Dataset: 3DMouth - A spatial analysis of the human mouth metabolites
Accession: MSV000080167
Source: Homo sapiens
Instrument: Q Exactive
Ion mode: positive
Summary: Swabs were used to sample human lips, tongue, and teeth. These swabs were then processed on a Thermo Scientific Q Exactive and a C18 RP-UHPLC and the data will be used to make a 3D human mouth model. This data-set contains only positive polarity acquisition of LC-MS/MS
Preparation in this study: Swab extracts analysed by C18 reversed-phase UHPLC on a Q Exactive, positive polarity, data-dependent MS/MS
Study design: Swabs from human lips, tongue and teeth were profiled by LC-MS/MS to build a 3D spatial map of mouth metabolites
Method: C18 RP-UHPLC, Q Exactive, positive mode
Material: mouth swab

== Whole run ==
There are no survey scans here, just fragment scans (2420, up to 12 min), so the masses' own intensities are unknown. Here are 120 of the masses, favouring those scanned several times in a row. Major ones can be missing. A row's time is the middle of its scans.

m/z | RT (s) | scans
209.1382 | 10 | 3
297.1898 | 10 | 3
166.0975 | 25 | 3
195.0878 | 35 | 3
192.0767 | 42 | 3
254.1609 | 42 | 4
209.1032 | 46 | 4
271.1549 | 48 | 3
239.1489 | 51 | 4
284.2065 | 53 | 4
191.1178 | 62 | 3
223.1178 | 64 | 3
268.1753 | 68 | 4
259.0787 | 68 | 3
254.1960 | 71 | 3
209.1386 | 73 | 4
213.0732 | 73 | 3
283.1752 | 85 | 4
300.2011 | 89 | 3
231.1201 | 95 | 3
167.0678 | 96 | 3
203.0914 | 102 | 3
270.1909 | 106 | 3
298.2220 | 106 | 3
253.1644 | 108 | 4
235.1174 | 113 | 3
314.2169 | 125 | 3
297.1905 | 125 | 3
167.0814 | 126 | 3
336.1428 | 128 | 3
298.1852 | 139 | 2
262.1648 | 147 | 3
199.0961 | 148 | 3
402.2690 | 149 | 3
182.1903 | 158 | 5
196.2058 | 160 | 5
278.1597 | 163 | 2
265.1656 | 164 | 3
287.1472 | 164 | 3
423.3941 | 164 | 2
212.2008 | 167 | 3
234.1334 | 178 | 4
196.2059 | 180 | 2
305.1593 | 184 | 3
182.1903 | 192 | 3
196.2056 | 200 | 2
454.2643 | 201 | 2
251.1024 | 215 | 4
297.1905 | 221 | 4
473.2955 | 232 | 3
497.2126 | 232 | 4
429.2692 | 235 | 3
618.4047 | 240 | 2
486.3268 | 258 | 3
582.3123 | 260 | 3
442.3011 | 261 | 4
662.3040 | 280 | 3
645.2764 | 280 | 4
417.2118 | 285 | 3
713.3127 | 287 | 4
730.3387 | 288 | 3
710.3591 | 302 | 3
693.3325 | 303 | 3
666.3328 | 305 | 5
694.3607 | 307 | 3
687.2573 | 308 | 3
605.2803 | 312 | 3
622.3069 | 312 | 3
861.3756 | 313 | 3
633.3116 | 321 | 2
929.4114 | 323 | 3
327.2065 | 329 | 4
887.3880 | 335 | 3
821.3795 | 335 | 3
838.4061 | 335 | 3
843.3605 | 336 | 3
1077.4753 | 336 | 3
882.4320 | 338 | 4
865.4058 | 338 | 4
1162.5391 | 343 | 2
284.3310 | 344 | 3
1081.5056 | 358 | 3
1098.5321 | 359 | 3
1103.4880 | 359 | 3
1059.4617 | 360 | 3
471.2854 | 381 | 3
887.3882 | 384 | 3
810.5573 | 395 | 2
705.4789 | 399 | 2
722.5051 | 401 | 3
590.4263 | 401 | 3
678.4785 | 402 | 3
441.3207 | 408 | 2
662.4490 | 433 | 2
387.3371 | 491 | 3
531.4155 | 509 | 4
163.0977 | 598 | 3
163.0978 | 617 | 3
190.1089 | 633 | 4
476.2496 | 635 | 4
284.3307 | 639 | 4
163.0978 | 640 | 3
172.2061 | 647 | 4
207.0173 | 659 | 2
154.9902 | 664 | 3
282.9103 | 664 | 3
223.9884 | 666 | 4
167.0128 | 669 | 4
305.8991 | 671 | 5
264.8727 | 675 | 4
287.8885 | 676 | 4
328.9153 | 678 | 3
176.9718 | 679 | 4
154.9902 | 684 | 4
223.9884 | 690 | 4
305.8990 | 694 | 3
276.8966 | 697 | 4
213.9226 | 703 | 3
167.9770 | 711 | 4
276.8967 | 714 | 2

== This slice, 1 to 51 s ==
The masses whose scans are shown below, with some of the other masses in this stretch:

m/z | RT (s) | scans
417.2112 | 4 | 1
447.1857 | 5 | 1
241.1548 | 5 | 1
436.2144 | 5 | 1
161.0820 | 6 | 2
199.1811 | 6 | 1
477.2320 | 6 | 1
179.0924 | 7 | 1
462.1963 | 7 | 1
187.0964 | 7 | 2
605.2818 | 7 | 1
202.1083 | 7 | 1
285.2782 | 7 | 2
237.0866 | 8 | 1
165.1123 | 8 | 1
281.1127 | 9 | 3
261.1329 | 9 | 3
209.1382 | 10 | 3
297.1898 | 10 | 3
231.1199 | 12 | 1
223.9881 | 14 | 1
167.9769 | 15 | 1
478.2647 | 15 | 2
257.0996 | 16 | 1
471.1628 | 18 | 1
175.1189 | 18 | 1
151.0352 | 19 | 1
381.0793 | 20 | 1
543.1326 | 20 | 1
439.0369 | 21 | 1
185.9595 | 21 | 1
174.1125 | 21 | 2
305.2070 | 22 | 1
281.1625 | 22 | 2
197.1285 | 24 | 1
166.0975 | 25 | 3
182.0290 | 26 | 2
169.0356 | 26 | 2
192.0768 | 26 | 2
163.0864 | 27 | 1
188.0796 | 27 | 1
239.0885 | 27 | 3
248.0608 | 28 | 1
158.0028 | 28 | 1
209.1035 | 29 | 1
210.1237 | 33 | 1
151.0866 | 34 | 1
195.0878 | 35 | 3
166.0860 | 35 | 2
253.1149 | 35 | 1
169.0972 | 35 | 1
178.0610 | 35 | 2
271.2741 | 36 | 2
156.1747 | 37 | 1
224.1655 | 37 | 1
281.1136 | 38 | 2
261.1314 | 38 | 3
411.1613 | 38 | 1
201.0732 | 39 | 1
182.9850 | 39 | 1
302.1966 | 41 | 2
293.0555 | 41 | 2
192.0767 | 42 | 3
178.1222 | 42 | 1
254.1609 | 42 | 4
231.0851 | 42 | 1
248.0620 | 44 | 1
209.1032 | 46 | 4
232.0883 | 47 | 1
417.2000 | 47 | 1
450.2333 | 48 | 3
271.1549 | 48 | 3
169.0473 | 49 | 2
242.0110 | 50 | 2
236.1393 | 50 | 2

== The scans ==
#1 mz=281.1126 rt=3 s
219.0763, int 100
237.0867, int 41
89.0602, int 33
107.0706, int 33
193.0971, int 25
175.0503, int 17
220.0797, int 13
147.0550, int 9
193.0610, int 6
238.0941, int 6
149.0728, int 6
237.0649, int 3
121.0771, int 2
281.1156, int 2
Formula candidates: C13H17N2O5+ 0.79. If right, neutral C13H16N2O5, [M+H]+. Assuming C13H17N2O5+: assigned product ions: 237.0867 C11H13N2O4+, 219.0763 C11H11N2O3+, 193.0971 C10H13N2O2+, 193.0610 C9H9N2O3+, 175.0503 C9H7N2O2+, 149.0728 C8H9N2O+, 147.0550 C8H7N2O+, 107.0706 C4H11O3+, 89.0602 C4H9O2+. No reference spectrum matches.

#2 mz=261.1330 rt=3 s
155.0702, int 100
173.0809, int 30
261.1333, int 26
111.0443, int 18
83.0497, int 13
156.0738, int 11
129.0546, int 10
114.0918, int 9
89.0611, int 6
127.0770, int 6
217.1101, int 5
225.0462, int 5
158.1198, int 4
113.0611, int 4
Probably not a sample metabolite as such: magnesium adduct ion, MgC12H19N3O2+.

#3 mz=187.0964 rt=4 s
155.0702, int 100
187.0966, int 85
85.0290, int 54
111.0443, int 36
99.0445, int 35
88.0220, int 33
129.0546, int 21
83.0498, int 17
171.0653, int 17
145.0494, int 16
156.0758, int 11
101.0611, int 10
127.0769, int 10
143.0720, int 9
Likely formula C9H14O4 ([M+H]+, ion C9H15O4+).
Assigned peaks:
m/z 187.0966 C9H15O4+ precursor
m/z 171.0653 C8H11O4+ (loss of CH4)
m/z 145.0494 C6H9O4+ (loss of C3H6)
m/z 143.0720 C7H11O3+ (loss of C2H4O)
m/z 129.0546 C6H9O3+ (loss of C3H6O)
m/z 127.0769 C7H11O2+ (loss of C2H4O2)
m/z 111.0443 C6H7O2+ (loss of C3H8O2)
m/z 101.0611 C5H9O2+ (loss of C4H6O2)
m/z 99.0445 C5H7O2+ (loss of C4H8O2)
m/z 85.0290 C4H5O2+
m/z 83.0498 C5H7O+
Chance of each structure for C9H14O4 [M+H]+:
4-(1-methoxyethoxy)-2,5-dimethylfuran-3-one, COC(C)OC1=C(C)OC(C)C1=O, p=16%
none of these, p=84%

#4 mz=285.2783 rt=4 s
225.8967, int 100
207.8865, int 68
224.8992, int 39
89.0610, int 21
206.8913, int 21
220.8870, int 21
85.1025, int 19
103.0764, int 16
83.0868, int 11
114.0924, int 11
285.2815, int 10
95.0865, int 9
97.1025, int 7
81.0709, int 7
Composition C18H37O2+; not identified further. This scan alone may not settle the call. Some main peaks are unassigned, so the spectrum may be mixed.

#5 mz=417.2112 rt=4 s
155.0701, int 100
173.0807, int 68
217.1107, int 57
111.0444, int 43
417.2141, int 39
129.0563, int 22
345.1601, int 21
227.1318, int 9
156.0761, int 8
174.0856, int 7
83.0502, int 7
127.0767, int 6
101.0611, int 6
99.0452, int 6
Likely formula C20H32O9 ([M+H]+, ion C20H33O9+).
Assigned peaks:
m/z 417.2141 C20H33O9+ precursor
m/z 173.0807 C8H13O4+
m/z 129.0563 C6H9O3+
m/z 127.0767 C7H11O2+
m/z 111.0444 C6H7O2+
m/z 101.0611 C5H9O2+
m/z 99.0452 C5H7O2+
m/z 83.0502 C5H7O+
Chance of each structure for C20H32O9 [M+H]+:
O=C1CCCCC(=O)OCCOCCOC(=O)CCCCC(=O)OCCCCO1 (in silico), p=12%
CC1CCOC(=O)CCCCC(=O)OCCOCCOC(=O)CCCCC(=O)O1 (in silico), p=3%
none of these, p=85%

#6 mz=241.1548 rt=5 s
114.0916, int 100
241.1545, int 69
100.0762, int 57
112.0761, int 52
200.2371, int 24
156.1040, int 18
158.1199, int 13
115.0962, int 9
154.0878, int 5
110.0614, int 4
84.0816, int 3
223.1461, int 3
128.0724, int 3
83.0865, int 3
Likely formula C12H20N2O3 ([M+H]+, ion C12H21N2O3+).
Assigned peaks:
m/z 241.1545 C12H21N2O3+ precursor
m/z 158.1199 C8H16NO2+ (loss of C4H5NO)
m/z 156.1040 C8H14NO2+ (loss of C4H7NO)
m/z 154.0878 C8H12NO2+ (loss of C4H9NO)
m/z 114.0916 C6H12NO+
m/z 112.0761 C6H10NO+
m/z 100.0762 C5H10NO+

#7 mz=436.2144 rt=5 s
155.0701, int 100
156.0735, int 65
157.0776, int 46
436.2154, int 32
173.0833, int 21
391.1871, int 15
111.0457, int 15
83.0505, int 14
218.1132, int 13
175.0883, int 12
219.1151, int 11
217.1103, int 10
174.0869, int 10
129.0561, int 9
Probably not a sample metabolite as such: magnesium adduct ion, MgC16H34N3O9+.

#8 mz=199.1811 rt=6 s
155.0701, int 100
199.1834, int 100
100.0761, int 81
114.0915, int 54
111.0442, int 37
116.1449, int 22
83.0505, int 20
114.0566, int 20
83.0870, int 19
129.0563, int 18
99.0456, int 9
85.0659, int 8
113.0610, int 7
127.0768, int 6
Ion formula probably C11H23N2O+. This scan alone may not settle the call.
Assigned peaks:
m/z 116.1449 C7H18N+ (loss of C4H5NO)
m/z 114.0915 C6H12NO+ (loss of C5H11N)
m/z 100.0761 C5H10NO+ (loss of C6H13N)
m/z 85.0659 C5H9O+
m/z 83.0870 C6H11+
m/z 83.0505 C5H7O+

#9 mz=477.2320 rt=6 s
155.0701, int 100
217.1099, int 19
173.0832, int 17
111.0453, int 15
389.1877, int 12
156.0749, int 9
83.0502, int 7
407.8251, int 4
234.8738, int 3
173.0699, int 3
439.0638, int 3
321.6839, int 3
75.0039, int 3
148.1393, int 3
Likely formula C22H36O11 ([M+H]+, ion C22H37O11+).
Assigned peaks:
m/z 217.1099 C10H17O5+
m/z 173.0832 C8H13O4+
m/z 111.0453 C6H7O2+
m/z 83.0502 C5H7O+
Chance of each structure for C22H36O11 [M+H]+:
O=C1CCCCC(=O)OCCOCCOC(=O)CCCCC(=O)OCCOCCOCCO1 (in silico), p=20%
none of these, p=80%

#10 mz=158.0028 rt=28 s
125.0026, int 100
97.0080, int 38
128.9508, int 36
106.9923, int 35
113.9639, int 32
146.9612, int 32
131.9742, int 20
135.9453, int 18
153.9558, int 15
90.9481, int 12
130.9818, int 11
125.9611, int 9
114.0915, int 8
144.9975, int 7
Likely inorganic or metal-containing ion. This scan alone may not settle the call.

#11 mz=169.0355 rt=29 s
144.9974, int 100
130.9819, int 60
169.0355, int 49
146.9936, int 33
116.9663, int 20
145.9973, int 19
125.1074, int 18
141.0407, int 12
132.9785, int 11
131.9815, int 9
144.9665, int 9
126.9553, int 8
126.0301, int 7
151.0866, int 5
Composition C5H5N4O3+; not identified further. Some main peaks are unassigned, so the spectrum may be mixed.

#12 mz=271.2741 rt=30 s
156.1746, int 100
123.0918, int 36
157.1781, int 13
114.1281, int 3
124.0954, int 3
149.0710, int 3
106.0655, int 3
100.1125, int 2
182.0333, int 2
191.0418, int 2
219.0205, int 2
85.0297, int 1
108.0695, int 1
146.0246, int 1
Likely formula C16H34N2O ([M+H]+, ion C16H35N2O+). Likely class: Carboxylic acids and derivatives.
Assigned peaks:
m/z 156.1746 C10H22N+

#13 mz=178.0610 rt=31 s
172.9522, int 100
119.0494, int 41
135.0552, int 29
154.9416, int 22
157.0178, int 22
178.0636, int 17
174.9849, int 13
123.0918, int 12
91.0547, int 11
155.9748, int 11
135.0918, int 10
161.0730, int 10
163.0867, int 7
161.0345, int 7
Likely formula C8H7N3O2 ([M+H]+, ion C8H8N3O2+).

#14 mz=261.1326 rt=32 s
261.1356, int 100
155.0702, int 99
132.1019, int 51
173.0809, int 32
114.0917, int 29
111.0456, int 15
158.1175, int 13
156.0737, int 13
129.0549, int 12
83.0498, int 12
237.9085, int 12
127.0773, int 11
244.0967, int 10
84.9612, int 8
Ion formula probably C13H17N4O2+. Possibly formed in the source.
Assigned peaks:
m/z 261.1356 C13H17N4O2+ precursor
m/z 173.0809 C9H9N4+ (loss of C4H8O2)
m/z 127.0773 C7H11O2+
m/z 114.0917 C6H12NO+
m/z 111.0456 C6H7O2+
m/z 83.0498 C5H7O+

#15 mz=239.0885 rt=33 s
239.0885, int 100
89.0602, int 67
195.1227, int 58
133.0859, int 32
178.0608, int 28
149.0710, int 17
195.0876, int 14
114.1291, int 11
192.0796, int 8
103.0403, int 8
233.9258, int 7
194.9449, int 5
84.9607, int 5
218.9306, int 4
Tentatively Lactone G (AA-DEG), O=C1CCCCC(=O)OCCOCCO1 (C10H16O5, [M+Na]+). Another ion of the same compound would help confirm this.
Assigned peaks:
m/z 239.0885 C10H16NaO5+ precursor
m/z 103.0403 C4H7O3+
m/z 89.0602 C4H9O2+

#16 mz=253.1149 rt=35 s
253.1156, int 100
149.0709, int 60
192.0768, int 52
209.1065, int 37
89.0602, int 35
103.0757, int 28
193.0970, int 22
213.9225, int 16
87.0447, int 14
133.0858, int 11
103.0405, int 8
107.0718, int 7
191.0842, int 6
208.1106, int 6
Small ions: 89.0602 C4H9O2+, 87.0447 C4H7O2+. Commonly read as 89.0602 (polyethylene glycol unit), though other structures fit. Formula: undetermined. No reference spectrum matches.

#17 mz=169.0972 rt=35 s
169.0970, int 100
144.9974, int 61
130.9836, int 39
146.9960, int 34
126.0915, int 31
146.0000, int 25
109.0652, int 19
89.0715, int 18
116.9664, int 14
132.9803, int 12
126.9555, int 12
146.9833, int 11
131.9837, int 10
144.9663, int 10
Likely formula C8H12N2O2 ([M+H]+, ion C8H13N2O2+).

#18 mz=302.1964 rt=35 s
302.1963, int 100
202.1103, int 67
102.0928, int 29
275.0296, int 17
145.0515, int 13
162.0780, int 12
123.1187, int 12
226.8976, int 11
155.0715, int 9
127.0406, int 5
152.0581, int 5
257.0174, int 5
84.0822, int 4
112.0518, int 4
Ion formula probably C15H28NO5+. This scan alone may not settle the call.

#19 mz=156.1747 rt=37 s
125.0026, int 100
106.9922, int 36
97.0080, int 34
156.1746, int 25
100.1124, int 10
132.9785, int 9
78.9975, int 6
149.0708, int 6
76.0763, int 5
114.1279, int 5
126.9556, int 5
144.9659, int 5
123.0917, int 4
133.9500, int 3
Composition C10H22N+; not identified further. Some main peaks are unassigned, so the spectrum may be mixed.

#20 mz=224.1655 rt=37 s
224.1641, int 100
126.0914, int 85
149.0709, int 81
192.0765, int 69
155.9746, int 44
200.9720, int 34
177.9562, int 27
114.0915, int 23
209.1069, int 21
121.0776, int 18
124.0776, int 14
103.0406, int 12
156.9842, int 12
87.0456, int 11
Ion formula probably C13H22NO2+. Some main peaks are unassigned, so the spectrum may be mixed.

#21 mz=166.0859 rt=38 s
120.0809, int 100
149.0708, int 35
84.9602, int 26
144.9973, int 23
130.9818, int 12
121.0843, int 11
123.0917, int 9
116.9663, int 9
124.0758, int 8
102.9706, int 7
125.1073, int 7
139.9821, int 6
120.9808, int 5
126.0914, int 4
[M+H]+ of C9H11NO2: Phenylalanine, NC(Cc1ccccc1)C(=O)O.

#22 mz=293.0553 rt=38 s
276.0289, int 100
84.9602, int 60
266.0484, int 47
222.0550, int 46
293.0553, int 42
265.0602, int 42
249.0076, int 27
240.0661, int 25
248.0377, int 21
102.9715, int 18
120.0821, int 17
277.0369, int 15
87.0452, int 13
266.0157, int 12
Probably not a sample metabolite as such: iron adduct ion, FeC10H18N2O3Na+.

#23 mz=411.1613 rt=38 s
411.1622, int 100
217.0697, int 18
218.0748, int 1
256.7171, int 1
Tentatively 1,4,7,14,17-pentaoxacyclotricosane-8,13,18,23-tetrone, O=C1CCCCC(=O)OCCOC(=O)CCCCC(=O)OCCOCCO1 (C18H28O9, [M+Na]+). Another ion of the same compound would help confirm this.

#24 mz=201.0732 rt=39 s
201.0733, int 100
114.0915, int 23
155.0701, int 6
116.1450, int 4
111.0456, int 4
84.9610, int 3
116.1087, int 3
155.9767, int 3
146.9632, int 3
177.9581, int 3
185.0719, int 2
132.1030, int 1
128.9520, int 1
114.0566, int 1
Small ions: 114.0566 C5H8NO2+. Formula: undetermined. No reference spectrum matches.

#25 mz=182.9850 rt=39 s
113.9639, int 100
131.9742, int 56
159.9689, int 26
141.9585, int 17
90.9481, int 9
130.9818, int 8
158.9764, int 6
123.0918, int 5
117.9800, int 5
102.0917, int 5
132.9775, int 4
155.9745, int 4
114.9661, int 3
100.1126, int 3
Likely inorganic or metal-containing ion.

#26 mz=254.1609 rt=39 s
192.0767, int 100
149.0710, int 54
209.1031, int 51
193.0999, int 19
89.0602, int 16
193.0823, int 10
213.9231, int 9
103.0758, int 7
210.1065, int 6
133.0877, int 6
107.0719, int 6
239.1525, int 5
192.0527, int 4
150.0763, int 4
Losses from the precursor: C2H7N to 209.1031. Small ions: 89.0602 C4H9O2+. Commonly read as 89.0602 (polyethylene glycol unit), though other structures fit. Formula: undetermined. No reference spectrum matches.

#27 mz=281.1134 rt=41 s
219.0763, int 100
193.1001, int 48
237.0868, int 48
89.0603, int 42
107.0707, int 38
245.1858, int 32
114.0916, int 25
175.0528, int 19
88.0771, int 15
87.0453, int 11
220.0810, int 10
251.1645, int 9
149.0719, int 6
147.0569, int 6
Ion formula probably C13H17N2O5+. This scan alone may not settle the call.
Assigned peaks:
m/z 237.0868 C11H13N2O4+ (loss of C2H4O)
m/z 219.0763 C11H11N2O3+ (loss of C2H6O2)
m/z 149.0719 C8H9N2O+
m/z 147.0569 C8H7N2O+
m/z 114.0916 C6H12NO+
m/z 107.0707 C4H11O3+
m/z 89.0603 C4H9O2+
m/z 88.0771 C4H10NO+
m/z 87.0453 C4H7O2+
Chance of each structure for C13H18N2O6 [M+H-H2O]+:
Cc1ccc(NC(=O)OCCO)cc1NC(=O)OCCO, p=16%
none of these, p=84%

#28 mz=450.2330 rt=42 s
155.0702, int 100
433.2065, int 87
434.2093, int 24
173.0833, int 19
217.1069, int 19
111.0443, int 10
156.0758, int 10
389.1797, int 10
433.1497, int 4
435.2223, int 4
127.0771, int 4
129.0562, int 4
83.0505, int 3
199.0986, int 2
Likely 1,4,7,14,17,20-hexaoxacyclohexacosane-8,13,21,26-tetrone, O=C1CCCCC(=O)OCCOCCOC(=O)CCCCC(=O)OCCOCCO1 (C20H32O10, [M+NH4]+). Likely class: Carboxylic acids and derivatives.
Assigned peaks:
m/z 433.2065 C20H33O10+ (loss of NH3)
m/z 389.1797 C18H29O9+ (loss of C2H7NO)
m/z 217.1069 C10H17O5+
m/z 111.0443 C6H7O2+
Chance of each structure for C20H32O10 [M+NH4]+:
1,4,7,14,17,20-hexaoxacyclohexacosane-8,13,21,26-tetrone, O=C1CCCCC(=O)OCCOCCOC(=O)CCCCC(=O)OCCOCCO1, p=74%
none of these, p=26%

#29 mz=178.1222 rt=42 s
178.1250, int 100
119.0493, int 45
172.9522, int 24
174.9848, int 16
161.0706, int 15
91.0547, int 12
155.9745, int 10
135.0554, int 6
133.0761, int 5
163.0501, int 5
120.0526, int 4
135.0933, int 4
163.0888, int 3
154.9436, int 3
Composition C11H16NO+; not identified further. This scan alone may not settle the call.

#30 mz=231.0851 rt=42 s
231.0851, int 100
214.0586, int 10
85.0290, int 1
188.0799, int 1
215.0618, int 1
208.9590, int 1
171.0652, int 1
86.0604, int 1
Ion formula probably C9H12N4NaO2+.
Assigned peaks:
m/z 231.0851 C9H12N4NaO2+ precursor
m/z 214.0586 C9H9N3NaO2+ (loss of NH3)
m/z 188.0799 C8H11N3NaO+ (loss of HNCO)
m/z 171.0652 C7H8N4Na+ (loss of C2H4O2)
m/z 86.0604 C4H8NO+
m/z 85.0290 C4H5O2+

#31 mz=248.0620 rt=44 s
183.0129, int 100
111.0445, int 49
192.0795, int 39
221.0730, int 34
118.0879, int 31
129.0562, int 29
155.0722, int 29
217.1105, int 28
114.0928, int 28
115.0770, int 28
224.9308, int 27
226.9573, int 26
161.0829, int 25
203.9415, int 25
Probably not a sample metabolite as such: calcium adduct ion, CaC8H18NO3S+.

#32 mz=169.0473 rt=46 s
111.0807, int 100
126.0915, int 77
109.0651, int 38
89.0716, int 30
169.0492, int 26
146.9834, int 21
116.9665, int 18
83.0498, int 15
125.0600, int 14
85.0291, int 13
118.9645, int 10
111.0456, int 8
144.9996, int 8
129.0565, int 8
Ion formula probably C6H10NaO4+. Some main peaks are unassigned, so the spectrum may be mixed.

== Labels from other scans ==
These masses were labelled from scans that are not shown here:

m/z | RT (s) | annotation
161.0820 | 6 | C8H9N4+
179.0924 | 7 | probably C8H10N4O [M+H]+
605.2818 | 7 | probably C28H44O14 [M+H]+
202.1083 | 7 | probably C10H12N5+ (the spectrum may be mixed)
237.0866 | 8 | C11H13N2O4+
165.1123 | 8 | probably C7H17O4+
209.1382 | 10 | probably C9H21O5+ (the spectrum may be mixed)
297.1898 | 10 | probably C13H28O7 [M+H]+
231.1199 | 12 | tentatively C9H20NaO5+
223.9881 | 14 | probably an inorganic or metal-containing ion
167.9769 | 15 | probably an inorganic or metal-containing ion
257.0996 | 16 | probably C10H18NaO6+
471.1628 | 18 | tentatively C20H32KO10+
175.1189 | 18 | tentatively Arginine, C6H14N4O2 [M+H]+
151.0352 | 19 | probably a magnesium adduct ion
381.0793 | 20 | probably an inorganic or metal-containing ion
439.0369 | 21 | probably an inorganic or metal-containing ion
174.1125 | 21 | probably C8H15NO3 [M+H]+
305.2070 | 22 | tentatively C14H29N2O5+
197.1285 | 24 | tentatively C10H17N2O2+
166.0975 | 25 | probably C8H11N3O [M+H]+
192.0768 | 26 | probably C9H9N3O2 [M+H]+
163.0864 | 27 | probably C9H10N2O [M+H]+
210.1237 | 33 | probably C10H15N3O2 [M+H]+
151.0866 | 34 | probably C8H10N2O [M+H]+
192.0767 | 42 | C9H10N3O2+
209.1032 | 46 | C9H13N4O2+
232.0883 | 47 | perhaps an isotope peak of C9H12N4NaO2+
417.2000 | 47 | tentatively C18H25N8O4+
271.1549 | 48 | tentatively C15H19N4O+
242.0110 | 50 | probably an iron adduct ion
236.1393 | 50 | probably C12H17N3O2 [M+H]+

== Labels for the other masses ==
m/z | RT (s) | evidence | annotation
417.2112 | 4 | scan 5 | probably C20H32O9 [M+H]+
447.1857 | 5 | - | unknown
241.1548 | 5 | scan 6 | probably C12H20N2O3 [M+H]+
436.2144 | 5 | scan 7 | probably a magnesium adduct ion
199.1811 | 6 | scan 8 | tentatively C11H23N2O+
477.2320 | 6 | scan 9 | probably C22H36O11 [M+H]+
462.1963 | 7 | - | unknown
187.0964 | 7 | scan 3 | probably C9H14O4 [M+H]+
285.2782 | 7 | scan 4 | probably C18H37O2+ (the spectrum may be mixed)
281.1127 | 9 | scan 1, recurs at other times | unknown (perhaps background, or a peak's tail)
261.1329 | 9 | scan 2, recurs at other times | probably a magnesium adduct ion (perhaps background, or a peak's tail)
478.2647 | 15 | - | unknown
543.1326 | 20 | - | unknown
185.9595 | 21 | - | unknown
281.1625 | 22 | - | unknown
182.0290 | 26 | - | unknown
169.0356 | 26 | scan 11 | probably C5H5N4O3+ (the spectrum may be mixed)
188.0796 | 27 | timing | probably [M+Na]+ of the molecule that gives 166.0975 (C8H11N3O)
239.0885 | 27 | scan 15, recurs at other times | tentatively Lactone G (AA-DEG), C10H16O5 [M+Na]+, usually a lab contaminant (perhaps background, or a peak's tail)
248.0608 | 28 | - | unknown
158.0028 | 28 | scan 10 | probably an inorganic or metal-containing ion
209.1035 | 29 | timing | probably [M+NH4]+ of the molecule that gives 192.0768 (C9H9N3O2)
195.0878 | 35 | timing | probably [M+NH4]+ of the molecule that gives 178.0610 (C8H7N3O2)
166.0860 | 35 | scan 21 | likely Phenylalanine, C9H11NO2 [M+H]+
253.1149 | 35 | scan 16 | unknown
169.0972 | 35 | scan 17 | probably C8H12N2O2 [M+H]+
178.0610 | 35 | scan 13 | probably C8H7N3O2 [M+H]+
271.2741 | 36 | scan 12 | probably C16H34N2O [M+H]+
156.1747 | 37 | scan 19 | probably C10H22N+ (the spectrum may be mixed)
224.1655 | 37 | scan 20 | tentatively C13H22NO2+ (the spectrum may be mixed)
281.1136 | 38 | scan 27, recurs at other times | tentatively C13H17N2O5+ (perhaps background, or a peak's tail)
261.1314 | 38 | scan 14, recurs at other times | tentatively C13H17N4O2+ (perhaps background, or a peak's tail)
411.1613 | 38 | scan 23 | tentatively 1,4,7,14,17-pentaoxacyclotricosane-8,13,18,23-tetrone, C18H28O9 [M+Na]+, usually a lab contaminant
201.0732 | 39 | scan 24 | unknown
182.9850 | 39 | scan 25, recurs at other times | probably an inorganic or metal-containing ion (perhaps background, or a peak's tail)
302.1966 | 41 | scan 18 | tentatively C15H28NO5+
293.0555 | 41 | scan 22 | probably an iron adduct ion
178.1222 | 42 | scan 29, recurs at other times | probably C11H16NO+ (perhaps background, or a peak's tail)
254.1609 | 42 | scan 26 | unknown
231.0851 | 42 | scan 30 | tentatively C9H12N4NaO2+
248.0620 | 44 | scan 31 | probably a calcium adduct ion
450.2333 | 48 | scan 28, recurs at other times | likely 1,4,7,14,17,20-hexaoxacyclohexacosane-8,13,21,26-tetrone, C20H32O10 [M+NH4]+, usually a lab contaminant (perhaps background, or a peak's tail)
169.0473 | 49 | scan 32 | tentatively C6H10NaO4+ (the spectrum may be mixed)

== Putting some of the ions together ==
- At 25 s, 2 masses probably come from one molecule, C8H11N3O: 166.0975 [M+H]+ and 188.0796 [M+Na]+.
- At 26 s, 2 masses probably come from one molecule, C9H9N3O2: 192.0768 [M+H]+ and 209.1035 [M+NH4]+.
- At 35 s, 2 masses probably come from one molecule, C8H7N3O2: 178.0610 [M+H]+ and 195.0878 [M+NH4]+.